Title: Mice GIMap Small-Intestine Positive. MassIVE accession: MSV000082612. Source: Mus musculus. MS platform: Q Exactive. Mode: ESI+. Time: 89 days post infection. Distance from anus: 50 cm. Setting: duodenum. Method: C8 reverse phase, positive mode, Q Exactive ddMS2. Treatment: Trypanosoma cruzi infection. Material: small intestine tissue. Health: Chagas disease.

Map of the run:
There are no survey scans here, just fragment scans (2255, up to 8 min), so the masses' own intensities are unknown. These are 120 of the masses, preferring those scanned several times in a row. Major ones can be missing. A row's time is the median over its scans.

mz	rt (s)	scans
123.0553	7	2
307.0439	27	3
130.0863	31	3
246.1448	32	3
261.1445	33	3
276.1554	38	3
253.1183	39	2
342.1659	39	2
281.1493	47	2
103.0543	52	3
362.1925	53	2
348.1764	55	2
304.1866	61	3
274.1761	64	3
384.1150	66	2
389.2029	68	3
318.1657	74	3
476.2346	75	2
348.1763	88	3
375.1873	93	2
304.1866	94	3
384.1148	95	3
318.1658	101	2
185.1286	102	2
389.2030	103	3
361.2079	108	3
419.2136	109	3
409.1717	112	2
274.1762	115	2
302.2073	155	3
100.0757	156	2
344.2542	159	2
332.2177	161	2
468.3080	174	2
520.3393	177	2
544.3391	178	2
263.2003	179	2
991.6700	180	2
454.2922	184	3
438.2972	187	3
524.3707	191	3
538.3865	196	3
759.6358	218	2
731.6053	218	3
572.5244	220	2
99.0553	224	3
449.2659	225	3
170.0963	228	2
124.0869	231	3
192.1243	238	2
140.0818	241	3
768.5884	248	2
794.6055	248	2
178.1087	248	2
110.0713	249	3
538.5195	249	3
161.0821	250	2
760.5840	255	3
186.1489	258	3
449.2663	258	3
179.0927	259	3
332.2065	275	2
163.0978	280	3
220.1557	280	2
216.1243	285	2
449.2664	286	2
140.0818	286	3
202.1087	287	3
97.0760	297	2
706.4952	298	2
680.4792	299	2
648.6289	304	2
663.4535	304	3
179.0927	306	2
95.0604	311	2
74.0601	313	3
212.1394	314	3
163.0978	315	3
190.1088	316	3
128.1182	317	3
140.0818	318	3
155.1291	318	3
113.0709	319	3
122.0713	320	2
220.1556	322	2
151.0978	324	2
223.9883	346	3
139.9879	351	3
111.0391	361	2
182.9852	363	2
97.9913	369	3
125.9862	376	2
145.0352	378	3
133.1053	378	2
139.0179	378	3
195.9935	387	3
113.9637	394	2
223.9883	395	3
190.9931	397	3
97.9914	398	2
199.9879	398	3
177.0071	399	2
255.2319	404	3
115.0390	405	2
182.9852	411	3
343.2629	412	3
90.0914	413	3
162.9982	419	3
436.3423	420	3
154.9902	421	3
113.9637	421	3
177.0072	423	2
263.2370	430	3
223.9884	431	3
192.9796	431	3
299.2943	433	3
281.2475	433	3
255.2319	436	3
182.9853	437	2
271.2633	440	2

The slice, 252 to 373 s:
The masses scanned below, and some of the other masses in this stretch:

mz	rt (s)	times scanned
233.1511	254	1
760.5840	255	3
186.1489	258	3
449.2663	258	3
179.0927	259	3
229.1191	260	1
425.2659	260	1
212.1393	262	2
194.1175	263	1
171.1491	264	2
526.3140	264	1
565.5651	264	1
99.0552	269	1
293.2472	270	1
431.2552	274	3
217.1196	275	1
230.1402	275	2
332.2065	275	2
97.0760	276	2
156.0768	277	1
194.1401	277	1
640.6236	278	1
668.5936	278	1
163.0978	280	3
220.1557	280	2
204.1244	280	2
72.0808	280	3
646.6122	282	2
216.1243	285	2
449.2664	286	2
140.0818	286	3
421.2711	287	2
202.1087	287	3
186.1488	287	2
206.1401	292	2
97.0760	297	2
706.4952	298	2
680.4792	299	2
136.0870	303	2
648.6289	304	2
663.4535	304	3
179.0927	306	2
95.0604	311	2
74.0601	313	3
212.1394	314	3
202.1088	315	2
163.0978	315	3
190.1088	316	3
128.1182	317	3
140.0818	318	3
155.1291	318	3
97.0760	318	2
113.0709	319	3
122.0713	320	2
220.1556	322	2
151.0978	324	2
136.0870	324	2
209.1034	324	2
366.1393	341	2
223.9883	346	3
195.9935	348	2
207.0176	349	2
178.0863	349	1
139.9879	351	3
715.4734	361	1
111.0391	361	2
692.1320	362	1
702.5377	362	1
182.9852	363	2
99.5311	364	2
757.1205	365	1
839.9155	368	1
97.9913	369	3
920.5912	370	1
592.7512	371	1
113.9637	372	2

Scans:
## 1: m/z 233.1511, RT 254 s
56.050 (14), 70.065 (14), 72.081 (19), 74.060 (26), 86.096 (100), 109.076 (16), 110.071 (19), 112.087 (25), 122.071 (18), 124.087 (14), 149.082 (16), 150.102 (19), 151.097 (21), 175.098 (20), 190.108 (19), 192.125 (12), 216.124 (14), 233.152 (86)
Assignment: Ion formula probably C11H17N6+.
Annotated peaks:
- 56.050 C3H6N+
- 70.065 C4H8N+
- 72.081 C4H10N+
- 86.096 C5H12N+
- 109.076 C6H9N2+
- 110.071 C5H8N3+
- 112.087 C5H10N3+
- 122.071 C6H8N3+
- 124.087 C6H10N3+
- 149.082 C7H9N4+ (C4H8N2 lost)
- 150.102 C8H12N3+ (C3H5N3 lost)
- 151.097 C7H11N4+ (C4H6N2 lost)
- 175.098 C9H11N4+ (C2H6N2 lost)
- 190.108 C9H12N5+ (C2H5N lost)
- 192.125 C9H14N5+ (C2H3N lost)
- 216.124 C11H14N5+ (NH3 lost)
- 233.152 precursor

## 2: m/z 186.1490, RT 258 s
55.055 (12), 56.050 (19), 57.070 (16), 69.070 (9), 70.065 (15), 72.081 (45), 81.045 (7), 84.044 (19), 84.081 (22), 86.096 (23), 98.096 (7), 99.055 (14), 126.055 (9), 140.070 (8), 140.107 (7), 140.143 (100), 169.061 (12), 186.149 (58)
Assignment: Ion C10H20NO2+, likely [M+H]+ of C10H19NO2; structure open.
Candidates for C10H19NO2 [M+H]+, with the chance of each:
- 3-methyl-2-(pent-4-enylamino)butanoic acid, C=CCCCNC(C(=O)O)C(C)C, p=6%
- 2-(cyclopentylamino)-3-methylbutanoic acid, CC(C)C(NC1CCCC1)C(=O)O, p=5%
- 3-methyl-2-(3-methylbut-2-enylamino)butanoic acid, CC(C)=CCNC(C(=O)O)C(C)C, p=4%
- none of these, p=85%
Annotated peaks:
- 55.055 C4H7+
- 56.050 C3H6N+
- 57.070 C4H9+
- 69.070 C5H9+
- 70.065 C4H8N+
- 72.081 C4H10N+
- 84.044 C4H6NO+
- 84.081 C5H10N+
- 86.096 C5H12N+
- 98.096 C6H12N+ (C4H8O2 lost)
- 140.107 C8H14NO+ (C2H6O lost)
- 140.143 C9H18N+ (CH2O2 lost)
- 186.149 precursor

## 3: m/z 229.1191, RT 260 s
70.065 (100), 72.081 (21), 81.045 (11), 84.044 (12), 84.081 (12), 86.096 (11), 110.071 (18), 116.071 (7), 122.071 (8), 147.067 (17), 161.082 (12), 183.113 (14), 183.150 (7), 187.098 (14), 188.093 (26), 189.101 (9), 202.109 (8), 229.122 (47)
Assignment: Ion formula probably C11H13N6+. A better scan would help confirm this.
Annotated peaks:
- 70.065 C4H8N+
- 81.045 C4H5N2+
- 84.081 C5H10N+
- 110.071 C5H8N3+
- 122.071 C6H8N3+
- 147.067 C7H7N4+ (C4H6N2 lost)
- 161.082 C8H9N4+ (C3H4N2 lost)
- 187.098 C10H11N4+ (CH2N2 lost)
- 188.093 C9H10N5+ (C2H3N lost)
- 202.109 C10H12N5+ (HCN lost)
- 229.122 precursor

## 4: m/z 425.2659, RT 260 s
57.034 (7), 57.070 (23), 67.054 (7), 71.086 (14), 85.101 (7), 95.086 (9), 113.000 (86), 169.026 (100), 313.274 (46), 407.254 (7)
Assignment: Tentatively CCCCCCCCCCCCCCCC(=O)OCC(O)COP(=O)(O)OC or a related isomer (C20H41O7P, [M+H]+). Class: Glycerophospholipids.
Annotated peaks:
- 57.034 C3H5O+
- 57.070 C4H9+
- 67.054 C5H7+
- 71.086 C5H11+
- 85.101 C6H13+
- 95.086 C7H11+
- 113.000 CH6O4P+
- 169.026 C4H10O5P+
- 313.274 C19H37O3+
- 407.254 C20H40O6P+ (H2O lost)

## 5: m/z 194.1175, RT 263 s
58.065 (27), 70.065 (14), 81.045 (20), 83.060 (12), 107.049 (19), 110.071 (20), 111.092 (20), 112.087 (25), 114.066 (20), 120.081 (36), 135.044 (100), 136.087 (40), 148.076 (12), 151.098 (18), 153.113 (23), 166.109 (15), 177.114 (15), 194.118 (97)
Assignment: Composition C11H16NO2+; not identified further.

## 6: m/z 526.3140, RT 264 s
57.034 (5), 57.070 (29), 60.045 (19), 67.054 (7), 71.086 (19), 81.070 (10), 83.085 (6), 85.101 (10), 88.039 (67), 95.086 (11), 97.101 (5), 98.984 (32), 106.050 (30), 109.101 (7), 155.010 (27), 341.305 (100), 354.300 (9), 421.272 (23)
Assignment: A weak lead: LPS 18:0, C24H48NO9P, [M+H]+.
Annotated peaks:
- 57.034 C3H5O+
- 57.070 C4H9+
- 60.045 C2H6NO+
- 67.054 C5H7+
- 71.086 C5H11+
- 81.070 C6H9+
- 83.085 C6H11+
- 85.101 C6H13+
- 88.039 C3H6NO2+
- 95.086 C7H11+
- 97.101 C7H13+
- 98.984 H4O4P+
- 106.050 C3H8NO3+
- 109.101 C8H13+
- 155.010 C3H8O5P+
- 341.305 C21H41O3+
- 354.300 C21H40NO3+
- 421.272 C21H42O6P+

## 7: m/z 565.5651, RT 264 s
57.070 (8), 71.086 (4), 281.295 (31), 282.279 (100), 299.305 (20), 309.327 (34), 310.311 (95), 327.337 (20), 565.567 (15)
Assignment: Likely N-[2-(hexadecanoylamino)ethyl]octadecanamide, CCCCCCCCCCCCCCCCCC(=O)NCCNC(=O)CCCCCCCCCCCCCCC or a close isomer (C36H72N2O2, [M+H]+). Class: Fatty Acyls.
Annotated peaks:
- 57.070 C4H9+
- 71.086 C5H11+
- 281.295 C18H37N2+
- 282.279 C18H36NO+
- 299.305 C18H39N2O+
- 309.327 C20H41N2+
- 310.311 C20H40NO+
- 327.337 C20H43N2O+
- 565.567 precursor

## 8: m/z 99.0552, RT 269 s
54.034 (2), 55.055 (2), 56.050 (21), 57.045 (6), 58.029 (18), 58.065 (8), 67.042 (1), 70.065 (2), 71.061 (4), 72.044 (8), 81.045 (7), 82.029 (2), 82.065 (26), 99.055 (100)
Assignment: Composition C4H7N2O+; not identified further.
Annotated peaks:
- 54.034 C3H4N+ (CH3NO lost)
- 56.050 C3H6N+ (HNCO lost)
- 57.045 C2H5N2+ (C2H2O lost)
- 58.029 C2H4NO+ (C2H3N lost)
- 71.061 C3H7N2+ (CO lost)
- 72.044 C3H6NO+ (HCN lost)
- 81.045 C4H5N2+ (H2O lost)
- 82.029 C4H4NO+ (NH3 lost)
- 99.055 precursor

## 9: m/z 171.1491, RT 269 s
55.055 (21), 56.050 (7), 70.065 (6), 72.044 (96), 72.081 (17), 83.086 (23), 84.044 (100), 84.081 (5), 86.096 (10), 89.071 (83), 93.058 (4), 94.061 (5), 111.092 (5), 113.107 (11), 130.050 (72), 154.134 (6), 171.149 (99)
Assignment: Ion formula probably C9H19N2O+.
Annotated peaks:
- 55.055 C4H7+
- 56.050 C3H6N+
- 70.065 C4H8N+
- 72.044 C3H6NO+ (C6H13N lost)
- 72.081 C4H10N+ (C5H9NO lost)
- 83.086 C6H11+ (C3H8N2O lost)
- 84.044 C4H6NO+ (C5H13N lost)
- 84.081 C5H10N+ (C4H9NO lost)
- 86.096 C5H12N+ (C4H7NO lost)
- 89.071 C3H9N2O+ (C6H10 lost)
- 111.092 C6H11N2+ (C3H8O lost)
- 113.107 C6H13N2+ (C3H6O lost)
- 171.149 precursor

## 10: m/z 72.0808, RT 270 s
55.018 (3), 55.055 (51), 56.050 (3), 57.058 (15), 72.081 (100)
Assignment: Composition C4H10N+; not identified further.
Annotated peaks:
- 55.055 C4H7+ (NH3 lost)
- 56.050 C3H6N+ (CH4 lost)
- 72.081 precursor

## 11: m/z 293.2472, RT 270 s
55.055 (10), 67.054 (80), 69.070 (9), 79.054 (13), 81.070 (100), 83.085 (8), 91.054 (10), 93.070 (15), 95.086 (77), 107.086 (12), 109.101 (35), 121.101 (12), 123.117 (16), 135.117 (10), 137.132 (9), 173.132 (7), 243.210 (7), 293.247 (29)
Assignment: A weak lead: FA 18:3 methyl ester, C19H32O2, [M+H]+.
Annotated peaks:
- 55.055 C4H7+
- 67.054 C5H7+
- 69.070 C5H9+
- 79.054 C6H7+
- 81.070 C6H9+
- 83.085 C6H11+
- 91.054 C7H7+
- 93.070 C7H9+
- 95.086 C7H11+
- 107.086 C8H11+
- 109.101 C8H13+
- 121.101 C9H13+
- 123.117 C9H15+
- 135.117 C10H15+
- 137.132 C10H17+
- 243.210 C18H27+
- 293.247 precursor

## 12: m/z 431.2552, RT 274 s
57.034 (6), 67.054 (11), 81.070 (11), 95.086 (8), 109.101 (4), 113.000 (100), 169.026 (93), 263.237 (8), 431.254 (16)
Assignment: Ion formula probably C20H41NaO6P+. A better scan would help confirm this.
Candidates for C20H41O6P [M+Na]+, with the chance of each:
- CCCCCCCCCCCCCCCC1OCC(COP(=O)(O)OC)O1 (in silico), p=11%
- none of these, p=89%
Annotated peaks:
- 57.034 C3H5O+
- 67.054 C5H7+
- 81.070 C6H9+
- 95.086 C7H11+
- 109.101 C8H13+
- 263.237 C18H31O+
- 431.254 precursor

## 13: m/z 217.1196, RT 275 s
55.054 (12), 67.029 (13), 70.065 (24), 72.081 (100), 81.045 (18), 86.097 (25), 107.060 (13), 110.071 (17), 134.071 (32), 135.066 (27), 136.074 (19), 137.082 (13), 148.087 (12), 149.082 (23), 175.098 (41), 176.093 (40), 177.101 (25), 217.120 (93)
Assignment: Ion formula probably C10H13N6+.
Annotated peaks:
- 55.054 C4H7+
- 67.029 C3H3N2+
- 70.065 C4H8N+
- 72.081 C4H10N+
- 81.045 C4H5N2+
- 107.060 C6H7N2+
- 110.071 C5H8N3+
- 134.071 C7H8N3+ (C3H5N3 lost)
- 135.066 C6H7N4+ (C4H6N2 lost)
- 136.074 C6H8N4+•
- 137.082 C6H9N4+ (C4H4N2 lost)
- 148.087 C8H10N3+ (C2H3N3 lost)
- 149.082 C7H9N4+ (C3H4N2 lost)
- 175.098 C9H11N4+ (CH2N2 lost)
- 176.093 C8H10N5+ (C2H3N lost)
- 177.101 C8H11N5+•
- 217.120 precursor

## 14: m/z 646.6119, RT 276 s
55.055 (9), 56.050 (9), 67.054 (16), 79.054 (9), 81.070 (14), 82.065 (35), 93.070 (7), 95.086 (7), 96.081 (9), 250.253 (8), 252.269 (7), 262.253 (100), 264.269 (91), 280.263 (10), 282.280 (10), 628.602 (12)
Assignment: Cer 42:3;O2, C42H79NO3, [M+H]+; ceramide by its class-specific fragments. Only the total of carbons and double bonds is known.
Annotated peaks:
- 55.055 C4H7+
- 56.050 C3H6N+
- 67.054 C5H7+
- 79.054 C6H7+
- 81.070 C6H9+
- 82.065 C5H8N+
- 93.070 C7H9+
- 95.086 C7H11+
- 96.081 C6H10N+
- 250.253 C17H32N+
- 252.269 C17H34N+
- 262.253 C18H32N+
- 264.269 C18H34N+
- 280.263 C18H34NO+
- 282.280 C18H36NO+
- 628.602 C42H78NO2+ (H2O lost)

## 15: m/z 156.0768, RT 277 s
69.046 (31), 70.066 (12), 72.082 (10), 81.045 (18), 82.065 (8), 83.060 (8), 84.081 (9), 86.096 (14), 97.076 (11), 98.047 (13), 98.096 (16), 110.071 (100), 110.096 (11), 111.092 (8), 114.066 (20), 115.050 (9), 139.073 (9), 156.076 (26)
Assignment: [M+H]+ of C6H9N3O2, probably histidine, NC(Cc1c[nH]cn1)C(=O)O.
Candidates for C6H9N3O2 [M+H]+, with the chance of each:
- histidine, NC(Cc1c[nH]cn1)C(=O)O, p=72%
- none of these, p=28%
Annotated peaks:
- 69.046 C3H5N2+ (C3H5NO2 lost)
- 70.066 C4H8N+ (C2H2N2O2 lost)
- 72.082 C4H10N+ (C2N2O2 lost)
- 81.045 C4H5N2+ (*Cc1c[nH]cn1)
- 82.065 C5H8N+ (CH2N2O2 lost)
- 83.060 C4H7N2+ (*Cc1c[nH]cn1)
- 84.081 C5H10N+ (CN2O2 lost)
- 97.076 C5H9N2+ (CHNO2 lost)
- 110.071 C5H8N3+ histidine immonium
- 114.066 C4H8N3O+ (C2H2O lost)
- 115.050 C4H7N2O2+ (C2H3N lost)
- 156.076 precursor

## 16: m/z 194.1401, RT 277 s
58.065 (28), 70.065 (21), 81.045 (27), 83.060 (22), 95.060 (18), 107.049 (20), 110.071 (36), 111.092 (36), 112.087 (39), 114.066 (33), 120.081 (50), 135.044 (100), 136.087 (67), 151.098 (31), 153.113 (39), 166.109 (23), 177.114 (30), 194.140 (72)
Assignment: Ion formula probably C9H16N5+.
Annotated peaks:
- 58.065 C3H8N+
- 70.065 C4H8N+
- 81.045 C4H5N2+
- 83.060 C4H7N2+
- 95.060 C5H7N2+ (C4H9N3 lost)
- 110.071 C5H8N3+ (C4H8N2 lost)
- 111.092 C6H11N2+ (C3H5N3 lost)
- 112.087 C5H10N3+ (C4H6N2 lost)
- 136.087 C7H10N3+ (C2H6N2 lost)
- 151.098 C7H11N4+ (C2H5N lost)
- 153.113 C7H13N4+ (C2H3N lost)
- 166.109 C7H12N5+ (C2H4 lost)
- 194.140 precursor

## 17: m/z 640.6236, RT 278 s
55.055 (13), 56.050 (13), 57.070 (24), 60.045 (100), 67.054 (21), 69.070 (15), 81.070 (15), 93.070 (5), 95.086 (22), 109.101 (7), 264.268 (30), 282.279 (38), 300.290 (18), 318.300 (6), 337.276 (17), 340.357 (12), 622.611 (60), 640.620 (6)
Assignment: A weak lead: Cer 40:0;O3, C40H81NO4, [M+H]+.
Annotated peaks:
- 55.055 C4H7+
- 56.050 C3H6N+
- 57.070 C4H9+
- 60.045 C2H6NO+
- 67.054 C5H7+
- 69.070 C5H9+
- 81.070 C6H9+
- 93.070 C7H9+
- 95.086 C7H11+
- 109.101 C8H13+
- 264.268 C18H34N+
- 282.279 C18H36NO+
- 300.290 C18H38NO2+
- 318.300 C18H40NO3+
- 340.357 C22H46NO+
- 622.611 C40H80NO3+ (H2O lost)
- 640.620 precursor

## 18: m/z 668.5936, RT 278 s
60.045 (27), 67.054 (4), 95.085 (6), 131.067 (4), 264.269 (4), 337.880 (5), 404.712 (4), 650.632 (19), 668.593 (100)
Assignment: Elutes with scan 14, and the two masses fit one molecule, C42H79NO3, as [M+H]+ there and [M+Na]+ here. A weak lead: Cer 42:3;O2, C42H79NO3, [M+Na]+. A better scan would help confirm this.
Annotated peaks:
- 60.045 C2H6NO+
- 67.054 C5H7+
- 95.085 C7H11+
- 264.269 C18H34N+
- 668.593 precursor

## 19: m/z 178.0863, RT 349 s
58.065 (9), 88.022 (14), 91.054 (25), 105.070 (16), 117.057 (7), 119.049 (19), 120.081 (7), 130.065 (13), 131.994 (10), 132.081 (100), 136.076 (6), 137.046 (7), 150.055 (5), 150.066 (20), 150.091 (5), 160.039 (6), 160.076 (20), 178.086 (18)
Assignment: Composition C10H12NO2+; not identified further. A better scan would help confirm this.
Annotated peaks:
- 58.065 C3H8N+
- 91.054 C7H7+ (C3H5NO2 lost)
- 105.070 C8H9+ (C2H3NO2 lost)
- 119.049 C8H7O+ (C2H5NO lost)
- 120.081 C8H10N+ (C2H2O2 lost)
- 130.065 C9H8N+ (CH4O2 lost)
- 132.081 C9H10N+ (CH2O2 lost)
- 136.076 C8H10NO+ (C2H2O lost)
- 150.055 C8H8NO2+ (C2H4 lost)
- 150.091 C9H12NO+ (CO lost)
- 160.076 C10H10NO+ (H2O lost)
- 178.086 precursor

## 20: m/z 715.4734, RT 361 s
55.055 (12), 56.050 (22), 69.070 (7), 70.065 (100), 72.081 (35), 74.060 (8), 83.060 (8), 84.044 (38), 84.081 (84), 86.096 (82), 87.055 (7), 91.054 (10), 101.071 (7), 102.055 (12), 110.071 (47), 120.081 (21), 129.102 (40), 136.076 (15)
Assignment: Low-mass fragments fit 136.076 C8H10NO+, 129.102 C6H13N2O+, 120.081 C8H10N+, 110.071 C5H8N3+, 102.055 C4H8NO2+, 101.071 C4H9N2O+, 91.054 C7H7+, 87.055 C3H7N2O+, 86.096 C5H12N+, 84.081 C5H10N+, 84.044 C4H6NO+, 83.060 C4H7N2+, 74.060 C3H8NO+, 72.081 C4H10N+, 70.065 C4H8N+, 69.070 C5H9+, 56.050 C3H6N+, 55.055 C4H7+. Often a marker: 136.076 (tyrosine immonium), 120.081 (phenylalanine immonium), 110.071 (histidine immonium); isomers are possible. Ranked ion formulas (unconfirmed): C37H67N2O11+, score 0.49.

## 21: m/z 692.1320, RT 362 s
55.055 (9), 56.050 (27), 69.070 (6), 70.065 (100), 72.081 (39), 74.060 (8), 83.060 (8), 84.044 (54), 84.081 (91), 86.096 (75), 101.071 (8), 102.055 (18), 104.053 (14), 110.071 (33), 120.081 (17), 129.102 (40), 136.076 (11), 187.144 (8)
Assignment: Low-mass fragments fit 136.076 C8H10NO+, 129.102 C6H13N2O+, 120.081 C8H10N+, 110.071 C5H8N3+, 102.055 C4H8NO2+, 101.071 C4H9N2O+, 86.096 C5H12N+, 84.081 C5H10N+, 84.044 C4H6NO+, 83.060 C4H7N2+, 74.060 C3H8NO+, 72.081 C4H10N+, 70.065 C4H8N+, 69.070 C5H9+, 56.050 C3H6N+, 55.055 C4H7+. Often a marker: 120.081 (phenylalanine immonium), 110.071 (histidine immonium), 86.096 (leucine or isoleucine immonium); isomers are possible.

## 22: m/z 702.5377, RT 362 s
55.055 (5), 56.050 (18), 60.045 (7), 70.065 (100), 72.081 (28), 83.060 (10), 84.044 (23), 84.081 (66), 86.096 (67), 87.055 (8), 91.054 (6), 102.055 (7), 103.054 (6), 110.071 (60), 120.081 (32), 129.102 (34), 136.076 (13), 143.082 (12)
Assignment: Low-mass fragments fit 143.082 C6H11N2O2+, 136.076 C8H10NO+, 129.102 C6H13N2O+, 120.081 C8H10N+, 110.071 C5H8N3+, 103.054 C8H7+, 102.055 C4H8NO2+, 91.054 C7H7+, 87.055 C3H7N2O+, 86.096 C5H12N+, 84.081 C5H10N+, 84.044 C4H6NO+, 83.060 C4H7N2+, 72.081 C4H10N+, 70.065 C4H8N+, 60.045 C2H6NO+, 56.050 C3H6N+, 55.055 C4H7+. Often a marker: 120.081 (phenylalanine immonium), 110.071 (histidine immonium), 86.096 (leucine or isoleucine immonium); isomers are possible. Ranked ion formulas (unconfirmed): C36H72N5O8+, score 0.09.

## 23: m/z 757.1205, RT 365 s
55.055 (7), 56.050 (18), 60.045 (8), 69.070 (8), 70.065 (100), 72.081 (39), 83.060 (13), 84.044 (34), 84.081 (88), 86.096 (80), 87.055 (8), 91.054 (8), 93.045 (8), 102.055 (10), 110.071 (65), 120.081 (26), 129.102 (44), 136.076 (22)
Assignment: Low-mass fragments fit 136.076 C8H10NO+, 129.102 C6H13N2O+, 120.081 C8H10N+, 110.071 C5H8N3+, 102.055 C4H8NO2+, 93.045 C5H5N2+, 91.054 C7H7+, 87.055 C3H7N2O+, 86.096 C5H12N+, 84.081 C5H10N+, 84.044 C4H6NO+, 83.060 C4H7N2+, 72.081 C4H10N+, 70.065 C4H8N+, 69.070 C5H9+, 60.045 C2H6NO+, 56.050 C3H6N+, 55.055 C4H7+. Often a marker: 136.076 (tyrosine immonium), 120.081 (phenylalanine immonium), 110.071 (histidine immonium); isomers are possible.

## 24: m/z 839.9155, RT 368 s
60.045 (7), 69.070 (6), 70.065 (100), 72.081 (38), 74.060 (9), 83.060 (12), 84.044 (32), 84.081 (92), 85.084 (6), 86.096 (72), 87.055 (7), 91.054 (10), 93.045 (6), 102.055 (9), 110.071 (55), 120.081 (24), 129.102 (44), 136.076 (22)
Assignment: Low-mass fragments fit 136.076 C8H10NO+, 129.102 C6H13N2O+, 120.081 C8H10N+, 110.071 C5H8N3+, 102.055 C4H8NO2+, 93.045 C5H5N2+, 91.054 C7H7+, 87.055 C3H7N2O+, 86.096 C5H12N+, 84.081 C5H10N+, 84.044 C4H6NO+, 83.060 C4H7N2+, 74.060 C3H8NO+, 72.081 C4H10N+, 70.065 C4H8N+, 69.070 C5H9+, 60.045 C2H6NO+. Often a marker: 136.076 (tyrosine immonium), 120.081 (phenylalanine immonium), 110.071 (histidine immonium); isomers are possible.

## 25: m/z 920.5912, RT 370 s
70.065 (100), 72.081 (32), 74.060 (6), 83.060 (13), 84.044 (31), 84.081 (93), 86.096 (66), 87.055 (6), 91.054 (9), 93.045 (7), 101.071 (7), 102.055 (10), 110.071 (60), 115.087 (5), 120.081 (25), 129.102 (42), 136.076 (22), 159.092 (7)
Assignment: Low-mass fragments fit 159.092 C10H11N2+, 136.076 C8H10NO+, 129.102 C6H13N2O+, 120.081 C8H10N+, 110.071 C5H8N3+, 102.055 C4H8NO2+, 101.071 C4H9N2O+, 93.045 C5H5N2+, 91.054 C7H7+, 87.055 C3H7N2O+, 86.096 C5H12N+, 84.081 C5H10N+, 84.044 C4H6NO+, 83.060 C4H7N2+, 74.060 C3H8NO+, 72.081 C4H10N+, 70.065 C4H8N+. Often a marker: 136.076 (tyrosine immonium), 120.081 (phenylalanine immonium), 110.071 (histidine immonium); isomers are possible.

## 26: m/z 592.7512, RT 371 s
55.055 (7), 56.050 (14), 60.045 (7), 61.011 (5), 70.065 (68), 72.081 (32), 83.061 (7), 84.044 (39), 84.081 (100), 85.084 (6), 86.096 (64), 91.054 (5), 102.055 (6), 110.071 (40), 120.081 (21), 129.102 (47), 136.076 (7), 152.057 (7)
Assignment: Low-mass fragments fit 136.076 C8H10NO+, 129.102 C6H13N2O+, 120.081 C8H10N+, 110.071 C5H8N3+, 102.055 C4H8NO2+, 91.054 C7H7+, 86.096 C5H12N+, 84.081 C5H10N+, 84.044 C4H6NO+, 83.061 C4H7N2+, 72.081 C4H10N+, 70.065 C4H8N+, 60.045 C2H6NO+, 56.050 C3H6N+, 55.055 C4H7+. Often a marker: 120.081 (phenylalanine immonium), 110.071 (histidine immonium), 86.096 (leucine or isoleucine immonium); isomers are possible.

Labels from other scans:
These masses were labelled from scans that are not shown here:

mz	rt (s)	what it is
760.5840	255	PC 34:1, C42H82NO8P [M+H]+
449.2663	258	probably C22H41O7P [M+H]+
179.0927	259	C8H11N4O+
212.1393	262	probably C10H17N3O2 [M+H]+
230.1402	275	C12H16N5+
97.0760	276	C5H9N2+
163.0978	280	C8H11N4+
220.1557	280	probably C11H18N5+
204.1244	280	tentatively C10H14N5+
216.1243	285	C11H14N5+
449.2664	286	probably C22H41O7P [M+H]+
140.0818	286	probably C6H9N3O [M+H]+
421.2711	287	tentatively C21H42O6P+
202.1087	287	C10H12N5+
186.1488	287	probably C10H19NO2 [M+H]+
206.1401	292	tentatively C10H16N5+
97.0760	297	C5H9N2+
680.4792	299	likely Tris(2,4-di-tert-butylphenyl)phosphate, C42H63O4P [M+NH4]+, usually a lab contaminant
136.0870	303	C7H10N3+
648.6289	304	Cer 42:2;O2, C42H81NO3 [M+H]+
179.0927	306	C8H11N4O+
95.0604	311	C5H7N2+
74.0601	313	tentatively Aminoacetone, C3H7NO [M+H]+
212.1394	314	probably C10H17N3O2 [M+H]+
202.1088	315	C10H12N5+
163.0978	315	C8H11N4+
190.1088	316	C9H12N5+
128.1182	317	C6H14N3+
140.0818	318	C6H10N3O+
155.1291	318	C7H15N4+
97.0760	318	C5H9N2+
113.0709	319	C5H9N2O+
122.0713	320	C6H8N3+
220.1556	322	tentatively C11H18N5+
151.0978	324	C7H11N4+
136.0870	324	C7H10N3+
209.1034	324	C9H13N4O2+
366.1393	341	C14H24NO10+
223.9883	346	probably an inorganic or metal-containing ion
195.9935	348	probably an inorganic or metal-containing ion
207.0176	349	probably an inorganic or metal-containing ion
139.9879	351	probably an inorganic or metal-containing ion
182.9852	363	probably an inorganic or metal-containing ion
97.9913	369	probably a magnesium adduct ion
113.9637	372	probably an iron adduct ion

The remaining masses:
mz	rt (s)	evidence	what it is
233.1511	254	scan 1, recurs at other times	tentatively C11H17N6+ (perhaps background, or a peak's tail)
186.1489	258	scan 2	probably C10H19NO2 [M+H]+
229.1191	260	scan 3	tentatively C11H13N6+
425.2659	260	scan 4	tentatively CCCCCCCCCCCCCCCC(=O)OCC(O)COP(=O)(O)OC or an isomer, C20H41O7P [M+H]+
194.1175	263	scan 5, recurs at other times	probably C11H16NO2+ (perhaps background, or a peak's tail)
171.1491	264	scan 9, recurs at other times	tentatively C9H19N2O+ (perhaps background, or a peak's tail)
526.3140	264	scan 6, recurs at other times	tentatively LPS 18:0, C24H48NO9P [M+H]+ (perhaps background, or a peak's tail)
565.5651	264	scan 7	likely N-[2-(hexadecanoylamino)ethyl]octadecanamide or an isomer, C36H72N2O2 [M+H]+, usually a lab contaminant
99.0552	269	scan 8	C4H7N2O+
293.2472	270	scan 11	tentatively FA 18:3 methyl ester, C19H32O2 [M+H]+
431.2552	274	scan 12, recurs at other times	tentatively C20H41NaO6P+ (perhaps background, or a peak's tail)
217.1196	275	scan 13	tentatively C10H13N6+
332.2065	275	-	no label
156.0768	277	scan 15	likely histidine, C6H9N3O2 [M+H]+
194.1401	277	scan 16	tentatively C9H16N5+
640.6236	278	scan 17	tentatively Cer 40:0;O3, C40H81NO4 [M+H]+
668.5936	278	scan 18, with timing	probably [M+Na]+ of the molecule that gives 646.6122 (Cer 42:3;O2)
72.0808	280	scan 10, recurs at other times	C4H10N+ (perhaps background, or a peak's tail)
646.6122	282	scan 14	Cer 42:3;O2, C42H79NO3 [M+H]+
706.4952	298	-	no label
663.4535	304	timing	probably [M+H]+ of the molecule that gives 680.4792 (likely Tris(2,4-di-tert-butylphenyl)phosphate), usually a lab contaminant
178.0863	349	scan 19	probably C10H12NO2+
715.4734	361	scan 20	no label
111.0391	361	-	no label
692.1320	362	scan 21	no label
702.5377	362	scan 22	no label
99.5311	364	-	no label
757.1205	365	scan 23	no label
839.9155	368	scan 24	no label
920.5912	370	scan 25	no label
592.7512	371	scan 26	no label

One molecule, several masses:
- At 282 s, 2 masses probably come from one molecule, Cer 42:3;O2 (C42H79NO3): 646.6122 [M+H]+ and 668.5936 [M+Na]+.
- At 299 s, 2 masses probably come from one molecule, likely Tris(2,4-di-tert-butylphenyl)phosphate (C42H63O4P), usually a lab contaminant: 680.4792 [M+NH4]+ and 663.4535 [M+H]+.